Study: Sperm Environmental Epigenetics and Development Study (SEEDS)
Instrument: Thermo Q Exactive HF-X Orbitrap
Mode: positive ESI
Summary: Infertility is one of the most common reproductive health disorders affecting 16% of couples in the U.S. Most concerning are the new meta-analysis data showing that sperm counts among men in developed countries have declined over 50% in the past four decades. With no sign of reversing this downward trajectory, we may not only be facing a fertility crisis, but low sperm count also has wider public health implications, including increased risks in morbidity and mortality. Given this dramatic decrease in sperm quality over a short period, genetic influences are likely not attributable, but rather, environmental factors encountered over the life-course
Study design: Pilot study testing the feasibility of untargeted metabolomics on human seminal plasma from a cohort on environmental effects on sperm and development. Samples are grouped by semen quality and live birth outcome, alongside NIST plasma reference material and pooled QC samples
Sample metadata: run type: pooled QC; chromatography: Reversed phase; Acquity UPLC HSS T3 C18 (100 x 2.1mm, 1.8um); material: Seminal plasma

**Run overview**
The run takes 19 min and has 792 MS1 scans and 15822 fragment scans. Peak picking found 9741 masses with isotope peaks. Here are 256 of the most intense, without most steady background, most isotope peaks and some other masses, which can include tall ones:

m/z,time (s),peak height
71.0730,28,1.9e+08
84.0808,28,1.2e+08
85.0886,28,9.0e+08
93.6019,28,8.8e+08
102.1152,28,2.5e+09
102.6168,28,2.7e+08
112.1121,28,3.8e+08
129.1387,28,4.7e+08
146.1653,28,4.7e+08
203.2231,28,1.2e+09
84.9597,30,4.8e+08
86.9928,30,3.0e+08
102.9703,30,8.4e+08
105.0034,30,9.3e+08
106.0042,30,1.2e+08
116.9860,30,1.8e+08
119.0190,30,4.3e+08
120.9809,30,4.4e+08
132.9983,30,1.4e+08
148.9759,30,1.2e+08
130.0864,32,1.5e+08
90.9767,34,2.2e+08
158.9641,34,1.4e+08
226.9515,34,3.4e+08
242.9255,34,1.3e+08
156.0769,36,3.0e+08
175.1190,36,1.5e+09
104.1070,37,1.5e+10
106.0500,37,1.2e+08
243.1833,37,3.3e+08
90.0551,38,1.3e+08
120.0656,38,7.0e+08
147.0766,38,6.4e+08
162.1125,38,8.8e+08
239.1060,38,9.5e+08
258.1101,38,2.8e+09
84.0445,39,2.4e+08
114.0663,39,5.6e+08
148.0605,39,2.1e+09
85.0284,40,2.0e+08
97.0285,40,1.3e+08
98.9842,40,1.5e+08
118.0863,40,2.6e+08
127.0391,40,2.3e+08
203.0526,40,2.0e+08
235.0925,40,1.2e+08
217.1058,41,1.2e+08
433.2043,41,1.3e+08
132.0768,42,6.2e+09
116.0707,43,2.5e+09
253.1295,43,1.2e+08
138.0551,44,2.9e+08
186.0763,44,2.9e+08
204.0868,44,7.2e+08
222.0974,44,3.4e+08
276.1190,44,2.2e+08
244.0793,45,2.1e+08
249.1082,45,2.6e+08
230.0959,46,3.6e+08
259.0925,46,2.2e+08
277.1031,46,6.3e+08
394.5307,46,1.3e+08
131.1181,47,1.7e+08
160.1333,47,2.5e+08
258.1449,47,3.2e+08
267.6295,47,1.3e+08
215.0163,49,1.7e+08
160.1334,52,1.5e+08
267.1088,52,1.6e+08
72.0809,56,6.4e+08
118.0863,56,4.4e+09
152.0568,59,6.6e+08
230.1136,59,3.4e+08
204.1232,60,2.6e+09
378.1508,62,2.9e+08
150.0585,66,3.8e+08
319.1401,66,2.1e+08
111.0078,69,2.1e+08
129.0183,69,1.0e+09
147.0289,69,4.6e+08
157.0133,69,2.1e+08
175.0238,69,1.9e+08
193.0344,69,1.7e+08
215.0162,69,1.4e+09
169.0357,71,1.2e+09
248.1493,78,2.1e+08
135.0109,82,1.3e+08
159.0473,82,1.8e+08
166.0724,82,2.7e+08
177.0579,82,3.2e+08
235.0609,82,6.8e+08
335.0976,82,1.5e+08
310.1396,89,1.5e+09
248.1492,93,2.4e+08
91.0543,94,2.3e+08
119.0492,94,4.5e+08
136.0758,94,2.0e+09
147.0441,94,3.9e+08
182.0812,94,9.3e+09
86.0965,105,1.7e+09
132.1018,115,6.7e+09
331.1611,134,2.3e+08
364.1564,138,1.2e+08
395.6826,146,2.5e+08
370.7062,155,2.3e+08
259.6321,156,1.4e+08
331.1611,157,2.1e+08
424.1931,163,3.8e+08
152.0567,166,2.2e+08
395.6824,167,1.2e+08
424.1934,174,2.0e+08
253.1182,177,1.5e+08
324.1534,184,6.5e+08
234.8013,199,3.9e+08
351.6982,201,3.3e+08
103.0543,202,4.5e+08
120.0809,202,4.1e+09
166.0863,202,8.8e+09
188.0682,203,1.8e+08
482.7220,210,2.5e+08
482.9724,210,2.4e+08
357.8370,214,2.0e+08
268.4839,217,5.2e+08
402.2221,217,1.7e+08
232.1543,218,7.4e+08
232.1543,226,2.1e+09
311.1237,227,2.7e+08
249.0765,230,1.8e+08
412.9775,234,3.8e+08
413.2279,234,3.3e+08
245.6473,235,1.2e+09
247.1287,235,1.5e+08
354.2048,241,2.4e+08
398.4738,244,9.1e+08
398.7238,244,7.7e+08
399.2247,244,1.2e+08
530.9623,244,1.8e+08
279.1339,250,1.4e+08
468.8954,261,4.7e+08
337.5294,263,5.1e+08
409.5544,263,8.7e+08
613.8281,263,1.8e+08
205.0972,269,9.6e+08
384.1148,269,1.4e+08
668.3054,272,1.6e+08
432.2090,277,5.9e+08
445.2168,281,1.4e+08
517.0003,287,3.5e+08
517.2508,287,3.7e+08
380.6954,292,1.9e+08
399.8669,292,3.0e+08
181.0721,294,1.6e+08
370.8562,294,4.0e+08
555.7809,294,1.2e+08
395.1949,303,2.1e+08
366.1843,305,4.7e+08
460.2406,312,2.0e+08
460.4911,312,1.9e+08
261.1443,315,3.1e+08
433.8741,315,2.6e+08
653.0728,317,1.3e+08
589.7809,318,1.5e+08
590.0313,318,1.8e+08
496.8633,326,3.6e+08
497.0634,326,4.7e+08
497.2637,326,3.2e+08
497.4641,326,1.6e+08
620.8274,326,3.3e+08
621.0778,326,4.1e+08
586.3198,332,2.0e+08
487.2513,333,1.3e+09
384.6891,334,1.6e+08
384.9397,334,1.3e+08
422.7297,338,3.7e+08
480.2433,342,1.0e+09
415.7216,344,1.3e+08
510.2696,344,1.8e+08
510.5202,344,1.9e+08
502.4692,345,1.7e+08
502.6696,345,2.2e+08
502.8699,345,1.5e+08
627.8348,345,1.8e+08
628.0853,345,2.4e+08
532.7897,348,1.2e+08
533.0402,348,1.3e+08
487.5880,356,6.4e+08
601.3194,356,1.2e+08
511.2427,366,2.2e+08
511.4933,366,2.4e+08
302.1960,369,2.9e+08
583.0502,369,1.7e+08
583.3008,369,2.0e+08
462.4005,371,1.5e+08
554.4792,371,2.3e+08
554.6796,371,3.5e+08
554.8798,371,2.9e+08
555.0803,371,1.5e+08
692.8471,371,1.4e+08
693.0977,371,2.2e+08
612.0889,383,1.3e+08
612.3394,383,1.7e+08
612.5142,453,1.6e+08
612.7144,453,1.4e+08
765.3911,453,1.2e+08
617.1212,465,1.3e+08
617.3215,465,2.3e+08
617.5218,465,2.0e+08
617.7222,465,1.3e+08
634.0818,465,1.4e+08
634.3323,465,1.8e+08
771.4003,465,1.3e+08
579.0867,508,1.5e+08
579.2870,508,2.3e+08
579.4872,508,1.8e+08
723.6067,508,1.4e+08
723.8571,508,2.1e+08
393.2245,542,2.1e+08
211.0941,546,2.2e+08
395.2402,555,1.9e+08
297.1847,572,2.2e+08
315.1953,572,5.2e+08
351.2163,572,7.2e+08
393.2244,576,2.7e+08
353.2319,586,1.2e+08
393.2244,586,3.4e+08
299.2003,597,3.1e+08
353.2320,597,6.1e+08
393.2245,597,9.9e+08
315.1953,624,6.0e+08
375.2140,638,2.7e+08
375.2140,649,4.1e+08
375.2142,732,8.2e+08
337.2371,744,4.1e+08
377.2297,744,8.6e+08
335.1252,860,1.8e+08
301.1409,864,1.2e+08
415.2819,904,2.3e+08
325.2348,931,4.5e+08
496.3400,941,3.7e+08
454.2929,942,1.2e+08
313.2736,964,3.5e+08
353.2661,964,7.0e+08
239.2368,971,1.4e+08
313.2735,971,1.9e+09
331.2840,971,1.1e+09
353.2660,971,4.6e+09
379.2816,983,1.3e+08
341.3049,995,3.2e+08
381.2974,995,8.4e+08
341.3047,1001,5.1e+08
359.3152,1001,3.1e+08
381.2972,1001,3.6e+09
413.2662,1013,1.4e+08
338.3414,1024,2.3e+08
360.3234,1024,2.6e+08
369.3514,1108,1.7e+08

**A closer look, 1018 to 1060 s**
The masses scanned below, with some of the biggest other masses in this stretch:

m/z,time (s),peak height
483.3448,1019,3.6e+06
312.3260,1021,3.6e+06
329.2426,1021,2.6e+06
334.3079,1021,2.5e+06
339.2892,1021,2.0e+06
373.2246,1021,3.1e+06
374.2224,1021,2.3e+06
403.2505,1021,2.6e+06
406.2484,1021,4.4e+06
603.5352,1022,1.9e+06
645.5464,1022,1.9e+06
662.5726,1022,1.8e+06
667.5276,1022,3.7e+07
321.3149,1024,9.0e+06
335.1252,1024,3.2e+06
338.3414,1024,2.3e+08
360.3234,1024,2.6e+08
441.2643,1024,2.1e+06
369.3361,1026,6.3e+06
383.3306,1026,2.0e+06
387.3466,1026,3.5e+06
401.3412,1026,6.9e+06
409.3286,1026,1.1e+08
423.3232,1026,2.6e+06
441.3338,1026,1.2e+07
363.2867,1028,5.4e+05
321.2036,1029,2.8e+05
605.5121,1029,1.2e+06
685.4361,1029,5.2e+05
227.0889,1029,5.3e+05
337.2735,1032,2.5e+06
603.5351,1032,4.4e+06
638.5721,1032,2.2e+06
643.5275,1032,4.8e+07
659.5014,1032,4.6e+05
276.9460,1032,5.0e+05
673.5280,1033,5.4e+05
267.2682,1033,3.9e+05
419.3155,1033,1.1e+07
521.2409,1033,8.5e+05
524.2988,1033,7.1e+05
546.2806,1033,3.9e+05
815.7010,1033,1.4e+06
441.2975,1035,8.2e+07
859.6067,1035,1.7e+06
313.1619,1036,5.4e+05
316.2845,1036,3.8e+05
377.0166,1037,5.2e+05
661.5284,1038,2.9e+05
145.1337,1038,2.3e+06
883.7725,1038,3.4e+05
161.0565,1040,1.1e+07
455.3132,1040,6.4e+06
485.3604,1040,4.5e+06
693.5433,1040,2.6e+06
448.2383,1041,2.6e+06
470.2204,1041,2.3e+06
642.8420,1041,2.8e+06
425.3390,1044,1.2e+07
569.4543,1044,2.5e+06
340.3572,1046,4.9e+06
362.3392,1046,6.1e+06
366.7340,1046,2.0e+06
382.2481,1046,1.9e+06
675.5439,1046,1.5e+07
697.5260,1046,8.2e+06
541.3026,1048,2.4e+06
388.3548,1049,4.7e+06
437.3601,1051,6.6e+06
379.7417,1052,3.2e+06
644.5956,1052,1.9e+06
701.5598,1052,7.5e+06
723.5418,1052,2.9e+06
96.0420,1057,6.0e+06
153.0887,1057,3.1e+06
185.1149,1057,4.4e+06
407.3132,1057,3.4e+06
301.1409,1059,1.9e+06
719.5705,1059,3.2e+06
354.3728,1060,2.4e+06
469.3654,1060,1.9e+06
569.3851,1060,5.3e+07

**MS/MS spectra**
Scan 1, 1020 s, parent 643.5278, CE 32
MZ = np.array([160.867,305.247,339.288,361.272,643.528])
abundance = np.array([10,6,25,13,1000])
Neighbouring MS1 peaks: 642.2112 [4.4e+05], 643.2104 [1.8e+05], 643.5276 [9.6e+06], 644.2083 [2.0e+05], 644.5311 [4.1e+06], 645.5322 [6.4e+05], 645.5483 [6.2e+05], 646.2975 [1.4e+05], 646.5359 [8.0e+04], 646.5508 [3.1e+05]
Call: Ion C39H72NaO5+, likely [M+Na]+ of C39H72O5; structure open. Likely class: Glycerolipids.
Peak assignments: m/z 643.528 C39H72NaO5+ (precursor) | m/z 361.272 C21H38NaO3+ | m/z 339.288 C19H40NaO3+ | m/z 305.247 C20H33O2+

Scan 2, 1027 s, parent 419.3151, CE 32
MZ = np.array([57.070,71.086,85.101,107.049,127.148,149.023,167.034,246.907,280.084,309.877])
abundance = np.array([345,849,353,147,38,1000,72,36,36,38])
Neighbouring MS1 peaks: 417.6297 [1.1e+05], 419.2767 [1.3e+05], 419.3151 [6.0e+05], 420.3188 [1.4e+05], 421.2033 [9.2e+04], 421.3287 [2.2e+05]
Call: Best formula C26H42O4 as [M+H]+; not identified further.
Peak assignments: m/z 167.034 C8H7O4+ | m/z 149.023 C8H5O3+ | m/z 107.049 C7H7O+ | m/z 85.101 C6H13+ | m/z 71.086 C5H11+ | m/z 57.070 C4H9+

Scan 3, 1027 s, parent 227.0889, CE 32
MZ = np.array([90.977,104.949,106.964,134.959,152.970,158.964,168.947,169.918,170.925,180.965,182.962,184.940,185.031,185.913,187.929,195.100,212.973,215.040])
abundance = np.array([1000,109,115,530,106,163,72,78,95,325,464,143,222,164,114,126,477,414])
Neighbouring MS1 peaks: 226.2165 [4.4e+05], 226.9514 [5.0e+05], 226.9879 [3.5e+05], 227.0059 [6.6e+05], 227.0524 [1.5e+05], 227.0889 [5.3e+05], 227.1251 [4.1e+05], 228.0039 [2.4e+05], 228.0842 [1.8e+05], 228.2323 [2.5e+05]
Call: Likely inorganic or metal-containing ion. The spectrum may be mixed.

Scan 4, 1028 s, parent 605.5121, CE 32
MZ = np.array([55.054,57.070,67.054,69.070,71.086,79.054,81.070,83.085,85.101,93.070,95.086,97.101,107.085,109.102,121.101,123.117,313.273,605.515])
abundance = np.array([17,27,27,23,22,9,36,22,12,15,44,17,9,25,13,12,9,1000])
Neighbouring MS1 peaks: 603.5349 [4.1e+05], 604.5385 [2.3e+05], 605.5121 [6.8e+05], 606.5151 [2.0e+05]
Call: Best ion formula, uncertain: C36H70NaO5+.
Peak assignments: m/z 605.515 C36H70NaO5+ (precursor) | m/z 313.273 C19H37O3+ | m/z 123.117 C9H15+ | m/z 121.101 C9H13+ | m/z 109.102 C8H13+ | m/z 107.085 C8H11+ | m/z 97.101 C7H13+ | m/z 95.086 C7H11+ | m/z 93.070 C7H9+ | m/z 85.101 C6H13+ | m/z 83.085 C6H11+ | m/z 81.070 C6H9+ | m/z 79.054 C6H7+ | m/z 71.086 C5H11+ | m/z 69.070 C5H9+ | m/z 67.054 C5H7+ | m/z 57.070 C4H9+ | m/z 55.054 C4H7+

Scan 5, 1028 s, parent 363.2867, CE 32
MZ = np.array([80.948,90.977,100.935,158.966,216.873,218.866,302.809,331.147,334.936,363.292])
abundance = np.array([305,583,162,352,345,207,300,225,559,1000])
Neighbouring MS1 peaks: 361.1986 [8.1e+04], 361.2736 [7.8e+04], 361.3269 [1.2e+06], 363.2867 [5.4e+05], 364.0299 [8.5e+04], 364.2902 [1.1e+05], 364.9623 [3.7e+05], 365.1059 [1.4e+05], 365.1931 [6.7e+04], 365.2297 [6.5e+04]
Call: Best ion formula, uncertain: C21H40NaO3+. Another ion of the same compound would help confirm this.

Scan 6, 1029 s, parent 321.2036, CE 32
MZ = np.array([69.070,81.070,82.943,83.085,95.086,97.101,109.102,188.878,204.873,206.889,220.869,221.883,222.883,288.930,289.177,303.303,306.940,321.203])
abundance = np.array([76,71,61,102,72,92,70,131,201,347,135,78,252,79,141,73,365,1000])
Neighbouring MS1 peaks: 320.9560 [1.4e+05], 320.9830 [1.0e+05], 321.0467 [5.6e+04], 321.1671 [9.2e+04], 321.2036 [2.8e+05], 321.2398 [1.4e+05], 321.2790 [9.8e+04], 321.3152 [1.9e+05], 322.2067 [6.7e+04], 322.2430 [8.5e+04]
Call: Losses from the precursor: CH4O to 289.177. Fragments with one fitting formula: 109.102 C8H13+, 97.101 C7H13+, 95.086 C7H11+, 83.085 C6H11+, 81.070 C6H9+, 69.070 C5H9+. Formula: undetermined. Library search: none. The spectrum may be mixed.

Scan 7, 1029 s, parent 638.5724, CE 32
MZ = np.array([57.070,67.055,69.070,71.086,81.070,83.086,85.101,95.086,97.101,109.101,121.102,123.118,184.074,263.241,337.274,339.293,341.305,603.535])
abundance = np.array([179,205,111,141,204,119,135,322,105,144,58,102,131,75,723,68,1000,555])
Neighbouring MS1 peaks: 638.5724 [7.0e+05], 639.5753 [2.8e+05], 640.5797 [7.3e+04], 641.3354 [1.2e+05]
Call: Elutes with scan 1, and together they fit one molecule, C39H72O5, as [M+Na]+ there and [M+NH4]+ here. Fragments are those of a diacylglycerol. Mass fits DG 18:0_18:2, C39H72O5, as [M+NH4]+. Double-bond positions are not determined.
Peak assignments: m/z 603.535 C39H71O4+ (loss of H2O + NH3) | m/z 341.305 C21H41O3+ | m/z 337.274 C21H37O3+ | m/z 123.118 C9H15+ | m/z 121.102 C9H13+ | m/z 109.101 C8H13+ | m/z 97.101 C7H13+ | m/z 95.086 C7H11+ | m/z 85.101 C6H13+ | m/z 83.086 C6H11+ | m/z 81.070 C6H9+ | m/z 71.086 C5H11+ | m/z 69.070 C5H9+ | m/z 67.055 C5H7+ | m/z 57.070 C4H9+

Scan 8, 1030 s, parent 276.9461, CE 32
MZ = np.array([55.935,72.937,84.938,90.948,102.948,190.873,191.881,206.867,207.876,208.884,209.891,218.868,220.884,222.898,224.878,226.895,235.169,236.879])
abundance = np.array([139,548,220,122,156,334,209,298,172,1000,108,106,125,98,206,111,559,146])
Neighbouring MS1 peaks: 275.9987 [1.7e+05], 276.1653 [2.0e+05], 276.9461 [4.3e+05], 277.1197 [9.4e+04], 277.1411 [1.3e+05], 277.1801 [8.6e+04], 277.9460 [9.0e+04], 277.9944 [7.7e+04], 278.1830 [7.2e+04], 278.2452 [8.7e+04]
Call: Likely inorganic or metal-containing ion.

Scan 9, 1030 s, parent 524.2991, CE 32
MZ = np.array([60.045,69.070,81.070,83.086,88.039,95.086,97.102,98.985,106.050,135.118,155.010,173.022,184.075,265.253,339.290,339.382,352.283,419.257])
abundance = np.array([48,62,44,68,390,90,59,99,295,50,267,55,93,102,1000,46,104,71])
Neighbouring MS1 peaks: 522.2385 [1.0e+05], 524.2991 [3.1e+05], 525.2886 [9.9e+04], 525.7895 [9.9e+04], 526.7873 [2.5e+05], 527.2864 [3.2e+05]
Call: [M+H]+ of C24H46NO9P. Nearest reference: LPS 18:1; the fit is partial. Double-bond position and branching are not determined. Class: lysophosphatidylserine.
Peak assignments: m/z 339.290 C21H39O3+ (loss of C3H8NO6P) | m/z 265.253 C18H33O+ | m/z 155.010 C3H8O5P+ | m/z 106.050 C3H8NO3+ | m/z 98.985 H4O4P+ | m/z 88.039 C3H6NO2+ | m/z 81.070 C6H9+

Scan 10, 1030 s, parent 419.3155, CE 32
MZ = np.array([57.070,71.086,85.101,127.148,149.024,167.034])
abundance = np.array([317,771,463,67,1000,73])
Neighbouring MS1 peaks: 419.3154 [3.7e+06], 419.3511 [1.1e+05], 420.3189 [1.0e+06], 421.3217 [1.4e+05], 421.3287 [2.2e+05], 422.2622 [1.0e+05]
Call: Best formula C26H42O4 as [M+H]+; not identified further.
Peak assignments: m/z 167.034 C8H7O4+ | m/z 149.024 C8H5O3+ | m/z 127.148 C9H19+ | m/z 85.101 C6H13+ | m/z 71.086 C5H11+ | m/z 57.070 C4H9+

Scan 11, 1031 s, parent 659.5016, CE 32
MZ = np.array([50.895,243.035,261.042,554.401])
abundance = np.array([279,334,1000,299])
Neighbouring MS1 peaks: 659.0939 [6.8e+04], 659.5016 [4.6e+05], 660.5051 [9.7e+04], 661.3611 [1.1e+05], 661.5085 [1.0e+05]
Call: Elutes with scan 7, and together they fit one molecule, C39H72O5, as [M+NH4]+ there and [M+K]+ here. So this ion is probably C39H72KO5+.

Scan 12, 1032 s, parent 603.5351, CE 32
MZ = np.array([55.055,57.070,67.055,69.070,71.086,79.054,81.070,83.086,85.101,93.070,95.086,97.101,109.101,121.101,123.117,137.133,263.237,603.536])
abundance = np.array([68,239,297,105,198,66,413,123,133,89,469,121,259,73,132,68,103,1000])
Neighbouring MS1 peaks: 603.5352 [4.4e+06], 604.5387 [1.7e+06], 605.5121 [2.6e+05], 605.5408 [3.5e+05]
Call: Appears at about the same time as scan 7, and together they fit one molecule, C39H72O5, as [M+NH4]+ there and [M+H-H2O]+ here. The ion is then C39H71O4+.
Peak assignments: m/z 603.536 C39H71O4+ (precursor) | m/z 263.237 C18H31O+ | m/z 137.133 C10H17+ | m/z 123.117 C9H15+ | m/z 121.101 C9H13+ | m/z 109.101 C8H13+ | m/z 97.101 C7H13+ | m/z 95.086 C7H11+ | m/z 93.070 C7H9+ | m/z 85.101 C6H13+ | m/z 83.086 C6H11+ | m/z 81.070 C6H9+ | m/z 79.054 C6H7+ | m/z 71.086 C5H11+ | m/z 69.070 C5H9+ | m/z 67.055 C5H7+ | m/z 57.070 C4H9+ | m/z 55.055 C4H7+

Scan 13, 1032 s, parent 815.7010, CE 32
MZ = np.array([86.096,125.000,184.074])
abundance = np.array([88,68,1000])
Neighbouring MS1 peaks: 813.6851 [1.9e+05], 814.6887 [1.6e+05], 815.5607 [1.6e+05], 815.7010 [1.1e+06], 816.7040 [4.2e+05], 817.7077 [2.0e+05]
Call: Lipid: SM 42:1;O2 (C47H95N2O6P, [M+H]+). Only the total of carbons and double bonds is known.
Peak assignments: m/z 184.074 C5H15NO4P+ | m/z 125.000 C2H6O4P+ | m/z 86.096 C5H12N+

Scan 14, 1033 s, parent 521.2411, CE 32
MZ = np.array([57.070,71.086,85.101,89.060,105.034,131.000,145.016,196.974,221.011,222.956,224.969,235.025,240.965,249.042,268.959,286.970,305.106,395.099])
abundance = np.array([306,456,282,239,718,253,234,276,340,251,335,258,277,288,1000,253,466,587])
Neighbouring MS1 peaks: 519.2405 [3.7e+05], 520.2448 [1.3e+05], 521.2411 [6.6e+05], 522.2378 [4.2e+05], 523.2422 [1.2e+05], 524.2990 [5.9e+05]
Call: Fragments with one fitting formula: 89.060 C4H9O2+, 85.101 C6H13+, 71.086 C5H11+, 57.070 C4H9+. Formula: undetermined. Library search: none.

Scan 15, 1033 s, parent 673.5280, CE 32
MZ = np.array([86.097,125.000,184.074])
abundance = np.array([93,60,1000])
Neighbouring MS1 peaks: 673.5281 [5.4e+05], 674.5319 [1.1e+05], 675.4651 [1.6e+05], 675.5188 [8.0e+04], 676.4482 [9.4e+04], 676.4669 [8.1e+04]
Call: Lipid: SM 32:2;O2 (C37H73N2O6P, [M+H]+). Only the total of carbons and double bonds is known.
Peak assignments: m/z 184.074 C5H15NO4P+ | m/z 125.000 C2H6O4P+ | m/z 86.097 C5H12N+

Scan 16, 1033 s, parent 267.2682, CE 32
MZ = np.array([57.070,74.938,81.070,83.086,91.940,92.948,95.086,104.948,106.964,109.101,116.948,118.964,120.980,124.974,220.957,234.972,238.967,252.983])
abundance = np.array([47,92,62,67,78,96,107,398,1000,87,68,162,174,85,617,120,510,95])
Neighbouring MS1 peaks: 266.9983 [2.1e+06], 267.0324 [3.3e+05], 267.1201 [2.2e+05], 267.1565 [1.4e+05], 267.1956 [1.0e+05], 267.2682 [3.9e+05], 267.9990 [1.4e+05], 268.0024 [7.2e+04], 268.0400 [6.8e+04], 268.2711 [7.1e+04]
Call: Best ion formula, uncertain: C18H35O+. Some main peaks are unassigned, so the spectrum may be mixed. The spectrum may be mixed.

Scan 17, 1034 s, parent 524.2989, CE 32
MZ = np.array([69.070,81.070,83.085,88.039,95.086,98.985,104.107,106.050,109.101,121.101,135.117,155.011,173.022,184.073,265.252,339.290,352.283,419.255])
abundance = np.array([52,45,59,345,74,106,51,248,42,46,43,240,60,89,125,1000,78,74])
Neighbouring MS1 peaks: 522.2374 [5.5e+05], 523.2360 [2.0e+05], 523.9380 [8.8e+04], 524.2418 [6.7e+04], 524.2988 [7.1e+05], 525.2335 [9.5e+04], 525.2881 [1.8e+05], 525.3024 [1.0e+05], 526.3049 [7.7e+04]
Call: Level 3: C24H46NO9P | [M+H]+ | LPS 18:1 or isomer. The chain is known only by its carbons and double bonds. Class: lysophosphatidylserine.
Peak assignments: m/z 339.290 C21H39O3+ (loss of C3H8NO6P) | m/z 265.252 C18H33O+ | m/z 173.022 C3H10O6P+ | m/z 155.011 C3H8O5P+ | m/z 121.101 C9H13+ | m/z 109.101 C8H13+ | m/z 106.050 C3H8NO3+ | m/z 98.985 H4O4P+ | m/z 88.039 C3H6NO2+ | m/z 81.070 C6H9+

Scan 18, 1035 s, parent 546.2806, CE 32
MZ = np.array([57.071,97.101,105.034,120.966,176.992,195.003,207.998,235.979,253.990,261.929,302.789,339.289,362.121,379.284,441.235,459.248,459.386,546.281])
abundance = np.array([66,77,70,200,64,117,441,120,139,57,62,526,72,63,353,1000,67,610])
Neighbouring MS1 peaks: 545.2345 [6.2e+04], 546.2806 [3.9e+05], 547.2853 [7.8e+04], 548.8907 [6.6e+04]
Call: Comes out with scan 9, and the two masses fit one molecule, C24H46NO9P, as [M+H]+ there and [M+Na]+ here. Lipid LPS 18:1 (C24H46NO9P, [M+Na]+); chains and positions are not fixed.
Peak assignments: m/z 546.281 C24H46NNaO9P+ (precursor) | m/z 459.248 C21H41NaO7P+ (loss of C3H5NO2) | m/z 379.284 C23H39O4+ | m/z 339.289 C21H39O3+ | m/z 207.998 C3H8NNaO6P+ | m/z 195.003 C3H9NaO6P+ | m/z 176.992 C3H7NaO5P+ | m/z 105.034 C7H5O+ | m/z 97.101 C7H13+ | m/z 57.071 C4H9+

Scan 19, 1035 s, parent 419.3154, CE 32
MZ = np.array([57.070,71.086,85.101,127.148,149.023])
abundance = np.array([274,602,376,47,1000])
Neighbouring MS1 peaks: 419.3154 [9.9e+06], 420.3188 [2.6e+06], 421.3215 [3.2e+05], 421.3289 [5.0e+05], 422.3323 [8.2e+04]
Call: Best formula C26H42O4 as [M+H]+; not identified further.
Peak assignments: m/z 149.023 C8H5O3+ | m/z 127.148 C9H19+ | m/z 85.101 C6H13+ | m/z 71.086 C5H11+ | m/z 57.070 C4H9+

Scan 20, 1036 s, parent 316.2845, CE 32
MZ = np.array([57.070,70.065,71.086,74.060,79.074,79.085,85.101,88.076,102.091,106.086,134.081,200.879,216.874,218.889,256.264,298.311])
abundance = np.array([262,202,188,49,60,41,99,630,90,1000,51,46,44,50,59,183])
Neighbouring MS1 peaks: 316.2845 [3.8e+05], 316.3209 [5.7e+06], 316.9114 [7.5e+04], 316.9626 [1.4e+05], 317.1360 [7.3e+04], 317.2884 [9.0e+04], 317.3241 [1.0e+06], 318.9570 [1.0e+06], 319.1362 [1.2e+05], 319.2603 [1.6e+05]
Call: The ion is C18H38NO3+.
Peak assignments: m/z 256.264 C16H34NO+ (loss of C2H4O2) | m/z 134.081 C5H12NO3+ (loss of C13H26) | m/z 106.086 C4H12NO2+ | m/z 102.091 C5H12NO+ | m/z 88.076 C4H10NO+ | m/z 85.101 C6H13+ | m/z 74.060 C3H8NO+ | m/z 71.086 C5H11+ | m/z 70.065 C4H8N+ | m/z 57.070 C4H9+
Structure candidates for C18H37NO3 [M+H]+, most likely first: N,N-bis(2-hydroxyethyl)tetradecanamide, CCCCCCCCCCCCCC(=O)N(CCO)CCO 0.25 | none of these 0.75

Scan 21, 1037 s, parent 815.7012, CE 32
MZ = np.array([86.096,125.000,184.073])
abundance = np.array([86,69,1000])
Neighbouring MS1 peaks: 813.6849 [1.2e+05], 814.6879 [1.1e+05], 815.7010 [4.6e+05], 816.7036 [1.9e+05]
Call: Lipid: SM 42:1;O2 (C47H95N2O6P, [M+H]+). Only the total of carbons and double bonds is known.
Peak assignments: m/z 184.073 C5H15NO4P+ | m/z 125.000 C2H6O4P+ | m/z 86.096 C5H12N+

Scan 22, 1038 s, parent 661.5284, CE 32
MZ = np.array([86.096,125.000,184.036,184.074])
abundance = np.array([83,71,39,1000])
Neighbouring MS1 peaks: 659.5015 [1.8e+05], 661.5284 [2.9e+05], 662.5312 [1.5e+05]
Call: SM 31:1;O2, C36H73N2O6P, [M+H]+; sphingomyelin by its class-specific fragments. Sum composition; the individual chains are not resolved.
Peak assignments: m/z 184.074 C5H15NO4P+ | m/z 125.000 C2H6O4P+ | m/z 86.096 C5H12N+

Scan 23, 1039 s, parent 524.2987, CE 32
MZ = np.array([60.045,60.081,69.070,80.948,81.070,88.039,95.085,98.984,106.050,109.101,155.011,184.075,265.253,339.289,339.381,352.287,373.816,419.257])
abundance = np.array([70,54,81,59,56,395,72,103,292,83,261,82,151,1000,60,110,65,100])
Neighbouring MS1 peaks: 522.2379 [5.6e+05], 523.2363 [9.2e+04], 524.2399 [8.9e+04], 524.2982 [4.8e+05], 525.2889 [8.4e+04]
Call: Appears at about the same time as scan 18, and together they fit one molecule, C24H46NO9P, as [M+Na]+ there and [M+H]+ here. Level 3: C24H46NO9P | [M+H]+ | LPS 18:1 or isomer. Double-bond position and branching are not determined. Compound class: lysophosphatidylserine.
Peak assignments: m/z 339.289 C21H39O3+ (loss of C3H8NO6P) | m/z 265.253 C18H33O+ | m/z 155.011 C3H8O5P+ | m/z 109.101 C8H13+ | m/z 106.050 C3H8NO3+ | m/z 98.984 H4O4P+ | m/z 88.039 C3H6NO2+ | m/z 81.070 C6H9+

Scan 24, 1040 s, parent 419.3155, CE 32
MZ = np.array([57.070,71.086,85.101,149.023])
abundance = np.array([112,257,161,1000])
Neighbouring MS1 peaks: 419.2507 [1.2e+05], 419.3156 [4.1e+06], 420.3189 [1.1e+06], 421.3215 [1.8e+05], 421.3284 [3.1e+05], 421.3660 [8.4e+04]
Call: Best formula C26H42O4 as [M+H]+; not identified further.
Peak assignments: m/z 149.023 C8H5O3+ | m/z 85.101 C6H13+ | m/z 71.086 C5H11+ | m/z 57.070 C4H9+

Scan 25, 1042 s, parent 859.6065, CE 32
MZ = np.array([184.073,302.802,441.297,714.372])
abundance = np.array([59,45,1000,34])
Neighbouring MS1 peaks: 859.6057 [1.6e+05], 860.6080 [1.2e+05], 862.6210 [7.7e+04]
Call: This mass peaks at the same time as that of scan 2, and the two masses fit one molecule, C26H42O4, as [M+H]+ there and [2M+Na]+ here. The ion is then C52H84NaO8+.
Peak assignments: m/z 441.297 C26H42NaO4+

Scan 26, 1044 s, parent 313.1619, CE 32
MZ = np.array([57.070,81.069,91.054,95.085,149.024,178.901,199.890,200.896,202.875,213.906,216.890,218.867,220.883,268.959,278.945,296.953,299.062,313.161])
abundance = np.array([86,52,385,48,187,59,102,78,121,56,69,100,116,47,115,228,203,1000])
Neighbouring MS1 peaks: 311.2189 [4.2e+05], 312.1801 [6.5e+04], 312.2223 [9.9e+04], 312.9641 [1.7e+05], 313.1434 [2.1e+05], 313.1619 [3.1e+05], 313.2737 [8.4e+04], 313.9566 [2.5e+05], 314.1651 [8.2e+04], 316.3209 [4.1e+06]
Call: Best ion formula, uncertain: C14H26NaO6+. The call may need more than this one scan. The spectrum may be mixed.

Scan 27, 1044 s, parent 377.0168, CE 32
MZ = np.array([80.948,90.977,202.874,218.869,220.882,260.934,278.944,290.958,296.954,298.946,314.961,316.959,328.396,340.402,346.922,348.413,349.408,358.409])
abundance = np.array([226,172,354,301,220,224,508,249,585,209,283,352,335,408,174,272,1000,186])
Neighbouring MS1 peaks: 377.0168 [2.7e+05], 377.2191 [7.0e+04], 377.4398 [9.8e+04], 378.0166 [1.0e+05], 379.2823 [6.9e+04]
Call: Likely inorganic or metal-containing ion. A better scan would help confirm this.

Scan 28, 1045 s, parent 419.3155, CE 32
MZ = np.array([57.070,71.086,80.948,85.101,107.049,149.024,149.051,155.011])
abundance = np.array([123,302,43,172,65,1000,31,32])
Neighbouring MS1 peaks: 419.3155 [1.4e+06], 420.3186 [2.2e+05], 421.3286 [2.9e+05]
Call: Ranked ion formulas (unconfirmed): C26H43O4+, score 0.89. Top candidate: [M+H]+ of C26H42O4. Under C26H43O4+: fragment formulas: 149.024 C8H5O3+, 107.049 C7H7O+, 85.101 C6H13+, 71.086 C5H11+, 57.070 C4H9+. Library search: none.

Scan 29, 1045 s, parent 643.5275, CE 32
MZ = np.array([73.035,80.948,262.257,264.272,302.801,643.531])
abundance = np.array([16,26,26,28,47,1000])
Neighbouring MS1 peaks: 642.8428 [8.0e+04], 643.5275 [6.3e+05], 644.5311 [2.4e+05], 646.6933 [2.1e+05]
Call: This mass peaks at the same time as that of scan 7, and together they fit one molecule, C39H72O5, as [M+NH4]+ there and [M+Na]+ here. The ion is then C39H72NaO5+.

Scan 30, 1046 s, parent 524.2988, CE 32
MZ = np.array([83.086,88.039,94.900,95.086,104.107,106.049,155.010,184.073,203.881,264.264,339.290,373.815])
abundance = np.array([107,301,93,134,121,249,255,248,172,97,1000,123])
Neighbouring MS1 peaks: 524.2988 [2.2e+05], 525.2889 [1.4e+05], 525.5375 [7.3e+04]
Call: Elutes with scan 18, and together they fit one molecule, C24H46NO9P, as [M+Na]+ there and [M+H]+ here. That would make the ion C24H47NO9P+.
Peak assignments: m/z 339.290 C21H39O3+ (loss of C3H8NO6P) | m/z 184.073 C5H15NO4P+ | m/z 155.010 C3H8O5P+ | m/z 106.049 C3H8NO3+ | m/z 104.107 C5H14NO+ | m/z 95.086 C7H11+ | m/z 88.039 C3H6NO2+ | m/z 83.086 C6H11+

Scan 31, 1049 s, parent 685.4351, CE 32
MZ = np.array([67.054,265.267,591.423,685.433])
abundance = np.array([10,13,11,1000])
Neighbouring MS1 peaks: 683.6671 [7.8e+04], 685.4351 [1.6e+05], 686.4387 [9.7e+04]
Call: The ion is C42H63NaO4P+. Another ion of the same compound would help confirm this.

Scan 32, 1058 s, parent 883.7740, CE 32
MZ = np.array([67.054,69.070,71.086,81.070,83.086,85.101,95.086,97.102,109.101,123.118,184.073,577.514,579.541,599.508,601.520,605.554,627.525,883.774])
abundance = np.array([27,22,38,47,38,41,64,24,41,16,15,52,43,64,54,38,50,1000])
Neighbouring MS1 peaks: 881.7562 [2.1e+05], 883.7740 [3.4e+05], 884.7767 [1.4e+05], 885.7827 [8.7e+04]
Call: The ion is C55H104NaO6+. Likely class: Glycerolipids.
Peak assignments: m/z 883.774 C55H104NaO6+ (precursor) | m/z 601.520 C39H69O4+ | m/z 109.101 C8H13+ | m/z 97.102 C7H13+ | m/z 95.086 C7H11+ | m/z 85.101 C6H13+ | m/z 83.086 C6H11+ | m/z 81.070 C6H9+ | m/z 71.086 C5H11+ | m/z 69.070 C5H9+ | m/z 67.054 C5H7+

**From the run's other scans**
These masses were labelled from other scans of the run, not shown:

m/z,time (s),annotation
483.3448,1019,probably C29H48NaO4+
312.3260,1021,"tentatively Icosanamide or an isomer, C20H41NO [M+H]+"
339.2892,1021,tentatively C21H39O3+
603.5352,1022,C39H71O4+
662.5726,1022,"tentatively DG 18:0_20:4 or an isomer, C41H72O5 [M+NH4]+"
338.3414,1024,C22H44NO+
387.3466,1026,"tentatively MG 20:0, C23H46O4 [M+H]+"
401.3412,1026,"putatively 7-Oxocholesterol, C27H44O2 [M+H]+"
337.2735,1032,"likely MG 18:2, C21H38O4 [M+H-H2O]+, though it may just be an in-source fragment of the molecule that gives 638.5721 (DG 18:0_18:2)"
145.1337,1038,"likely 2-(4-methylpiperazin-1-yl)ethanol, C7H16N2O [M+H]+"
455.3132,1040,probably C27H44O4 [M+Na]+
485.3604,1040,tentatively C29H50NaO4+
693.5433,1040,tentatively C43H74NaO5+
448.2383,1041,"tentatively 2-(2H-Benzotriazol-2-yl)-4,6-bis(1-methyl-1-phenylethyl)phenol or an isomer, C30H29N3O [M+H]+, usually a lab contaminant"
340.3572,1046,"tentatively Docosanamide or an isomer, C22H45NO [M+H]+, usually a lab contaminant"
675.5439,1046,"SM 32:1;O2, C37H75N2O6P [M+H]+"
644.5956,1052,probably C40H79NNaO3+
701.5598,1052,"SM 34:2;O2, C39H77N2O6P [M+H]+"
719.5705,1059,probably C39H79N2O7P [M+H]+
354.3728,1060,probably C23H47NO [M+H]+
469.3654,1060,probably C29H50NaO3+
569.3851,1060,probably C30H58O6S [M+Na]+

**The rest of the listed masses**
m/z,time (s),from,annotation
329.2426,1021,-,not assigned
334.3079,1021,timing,probably [M+Na]+ of the molecule that gives 312.3260 (tentatively Icosanamide or an isomer)
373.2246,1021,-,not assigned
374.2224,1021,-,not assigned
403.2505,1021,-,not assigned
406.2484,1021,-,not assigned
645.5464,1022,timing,probably [M+H]+ of the molecule that gives 662.5726 (tentatively DG 18:0_20:4 or an isomer)
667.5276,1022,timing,probably [M+Na]+ of the molecule that gives 662.5726 (tentatively DG 18:0_20:4 or an isomer)
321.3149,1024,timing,probably [M+H-NH3]+ of the molecule that gives 338.3414 (C22H43NO)
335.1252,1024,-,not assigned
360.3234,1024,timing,probably [M+Na]+ of the molecule that gives 338.3414 (C22H43NO)
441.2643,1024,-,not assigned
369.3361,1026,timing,probably [M+H-H2O]+ of the molecule that gives 387.3466 (tentatively MG 20:0)
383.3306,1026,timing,probably [M+H-H2O]+ of the molecule that gives 401.3412 (putatively 7-Oxocholesterol)
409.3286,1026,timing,probably [M+Na]+ of the molecule that gives 387.3466 (tentatively MG 20:0)
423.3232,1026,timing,probably [M+Na]+ of the molecule that gives 401.3412 (putatively 7-Oxocholesterol)
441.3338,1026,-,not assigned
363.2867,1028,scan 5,tentatively C21H40NaO3+
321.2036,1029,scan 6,not assigned
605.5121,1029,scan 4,tentatively C36H70NaO5+
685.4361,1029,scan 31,probably C42H63NaO4P+
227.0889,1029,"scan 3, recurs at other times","probably an inorganic or metal-containing ion (perhaps background, or a peak's tail)"
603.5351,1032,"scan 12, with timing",probably [M+H-H2O]+ of the molecule that gives 638.5721 (DG 18:0_18:2)
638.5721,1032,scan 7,"DG 18:0_18:2, C39H72O5 [M+NH4]+"
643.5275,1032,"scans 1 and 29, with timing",probably [M+Na]+ of the molecule that gives 638.5721 (DG 18:0_18:2)
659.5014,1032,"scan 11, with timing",probably [M+K]+ of the molecule that gives 638.5721 (DG 18:0_18:2)
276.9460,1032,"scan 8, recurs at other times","probably an inorganic or metal-containing ion (perhaps background, or a peak's tail)"
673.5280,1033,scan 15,"SM 32:2;O2, C37H73N2O6P [M+H]+"
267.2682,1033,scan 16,tentatively C18H35O+ (the spectrum may be mixed)
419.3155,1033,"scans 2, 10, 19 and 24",probably C26H42O4 [M+H]+
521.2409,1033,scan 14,not assigned
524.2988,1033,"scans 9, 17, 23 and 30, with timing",probably [M+H]+ of the molecule that gives 546.2806 (LPS 18:1)
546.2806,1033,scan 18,"LPS 18:1, C24H46NO9P [M+Na]+"
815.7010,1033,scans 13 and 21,"SM 42:1;O2, C47H95N2O6P [M+H]+"
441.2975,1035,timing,probably [M+Na]+ of the molecule that gives 419.3155 (C26H42O4)
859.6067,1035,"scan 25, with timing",probably [2M+Na]+ of the molecule that gives 419.3155 (C26H42O4)
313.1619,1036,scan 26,tentatively C14H26NaO6+ (the spectrum may be mixed)
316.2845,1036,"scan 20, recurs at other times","C18H38NO3+ (perhaps background, or a peak's tail)"
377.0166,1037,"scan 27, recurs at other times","probably an inorganic or metal-containing ion (perhaps background, or a peak's tail)"
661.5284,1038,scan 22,"SM 31:1;O2, C36H73N2O6P [M+H]+"
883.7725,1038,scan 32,C55H104NaO6+
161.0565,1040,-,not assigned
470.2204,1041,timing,"probably [M+Na]+ of the molecule that gives 448.2383 (C30H29N3O), usually a lab contaminant"
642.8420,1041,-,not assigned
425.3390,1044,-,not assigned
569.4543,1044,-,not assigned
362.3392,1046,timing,"probably [M+Na]+ of the molecule that gives 340.3572 (tentatively Docosanamide or an isomer), usually a lab contaminant"
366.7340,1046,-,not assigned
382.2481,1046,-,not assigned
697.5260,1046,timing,probably [M+Na]+ of the molecule that gives 675.5439 (SM 32:1;O2)
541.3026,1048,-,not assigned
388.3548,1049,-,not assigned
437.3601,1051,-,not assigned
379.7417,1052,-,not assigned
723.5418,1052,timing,probably [M+Na]+ of the molecule that gives 701.5598 (SM 34:2;O2)
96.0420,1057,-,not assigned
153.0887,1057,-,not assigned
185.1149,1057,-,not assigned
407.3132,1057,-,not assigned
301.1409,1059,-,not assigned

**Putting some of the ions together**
- At 1021 s, 2 masses probably come from one molecule, tentatively Icosanamide or an isomer (C20H41NO): 312.3260 [M+H]+ and 334.3079 [M+Na]+.
- At 1022 s, 3 masses probably come from one molecule, tentatively DG 18:0_20:4 or an isomer (C41H72O5): 662.5726 [M+NH4]+, 645.5464 [M+H]+ and 667.5276 [M+Na]+.
- At 1024 s, 3 masses probably come from one molecule, C22H43NO: 338.3414 [M+H]+, 360.3234 [M+Na]+ and 321.3149 [M+H-NH3]+.
- At 1026 s, 3 masses probably come from one molecule, putatively 7-Oxocholesterol (C27H44O2): 401.3412 [M+H]+, 423.3232 [M+Na]+ and 383.3306 [M+H-H2O]+.
- At 1026 s, 3 masses probably come from one molecule, tentatively MG 20:0 (C23H46O4): 387.3466 [M+H]+, 409.3286 [M+Na]+ and 369.3361 [M+H-H2O]+.
- At 1032 s, 4 masses probably come from one molecule, DG 18:0_18:2 (C39H72O5): 638.5721 [M+NH4]+, 643.5275 [M+Na]+, 659.5014 [M+K]+ and 603.5351 [M+H-H2O]+.
- At 1033 s, 2 masses probably come from one molecule, LPS 18:1 (C24H46NO9P): 546.2806 [M+Na]+ and 524.2988 [M+H]+.
- At 1033 s, 3 masses probably come from one molecule, C26H42O4: 419.3155 [M+H]+, 441.2975 [M+Na]+ and 859.6067 [2M+Na]+.
- At 1041 s, 2 masses probably come from one molecule, tentatively 2-(2H-Benzotriazol-2-yl)-4,6-bis(1-methyl-1-phenylethyl)phenol or an isomer (C30H29N3O), usually a lab contaminant: 448.2383 [M+H]+ and 470.2204 [M+Na]+.
- At 1046 s, 2 masses probably come from one molecule, SM 32:1;O2 (C37H75N2O6P): 675.5439 [M+H]+ and 697.5260 [M+Na]+.
- At 1046 s, 2 masses probably come from one molecule, tentatively Docosanamide or an isomer (C22H45NO), usually a lab contaminant: 340.3572 [M+H]+ and 362.3392 [M+Na]+.
- At 1052 s, 2 masses probably come from one molecule, SM 34:2;O2 (C39H77N2O6P): 701.5598 [M+H]+ and 723.5418 [M+Na]+.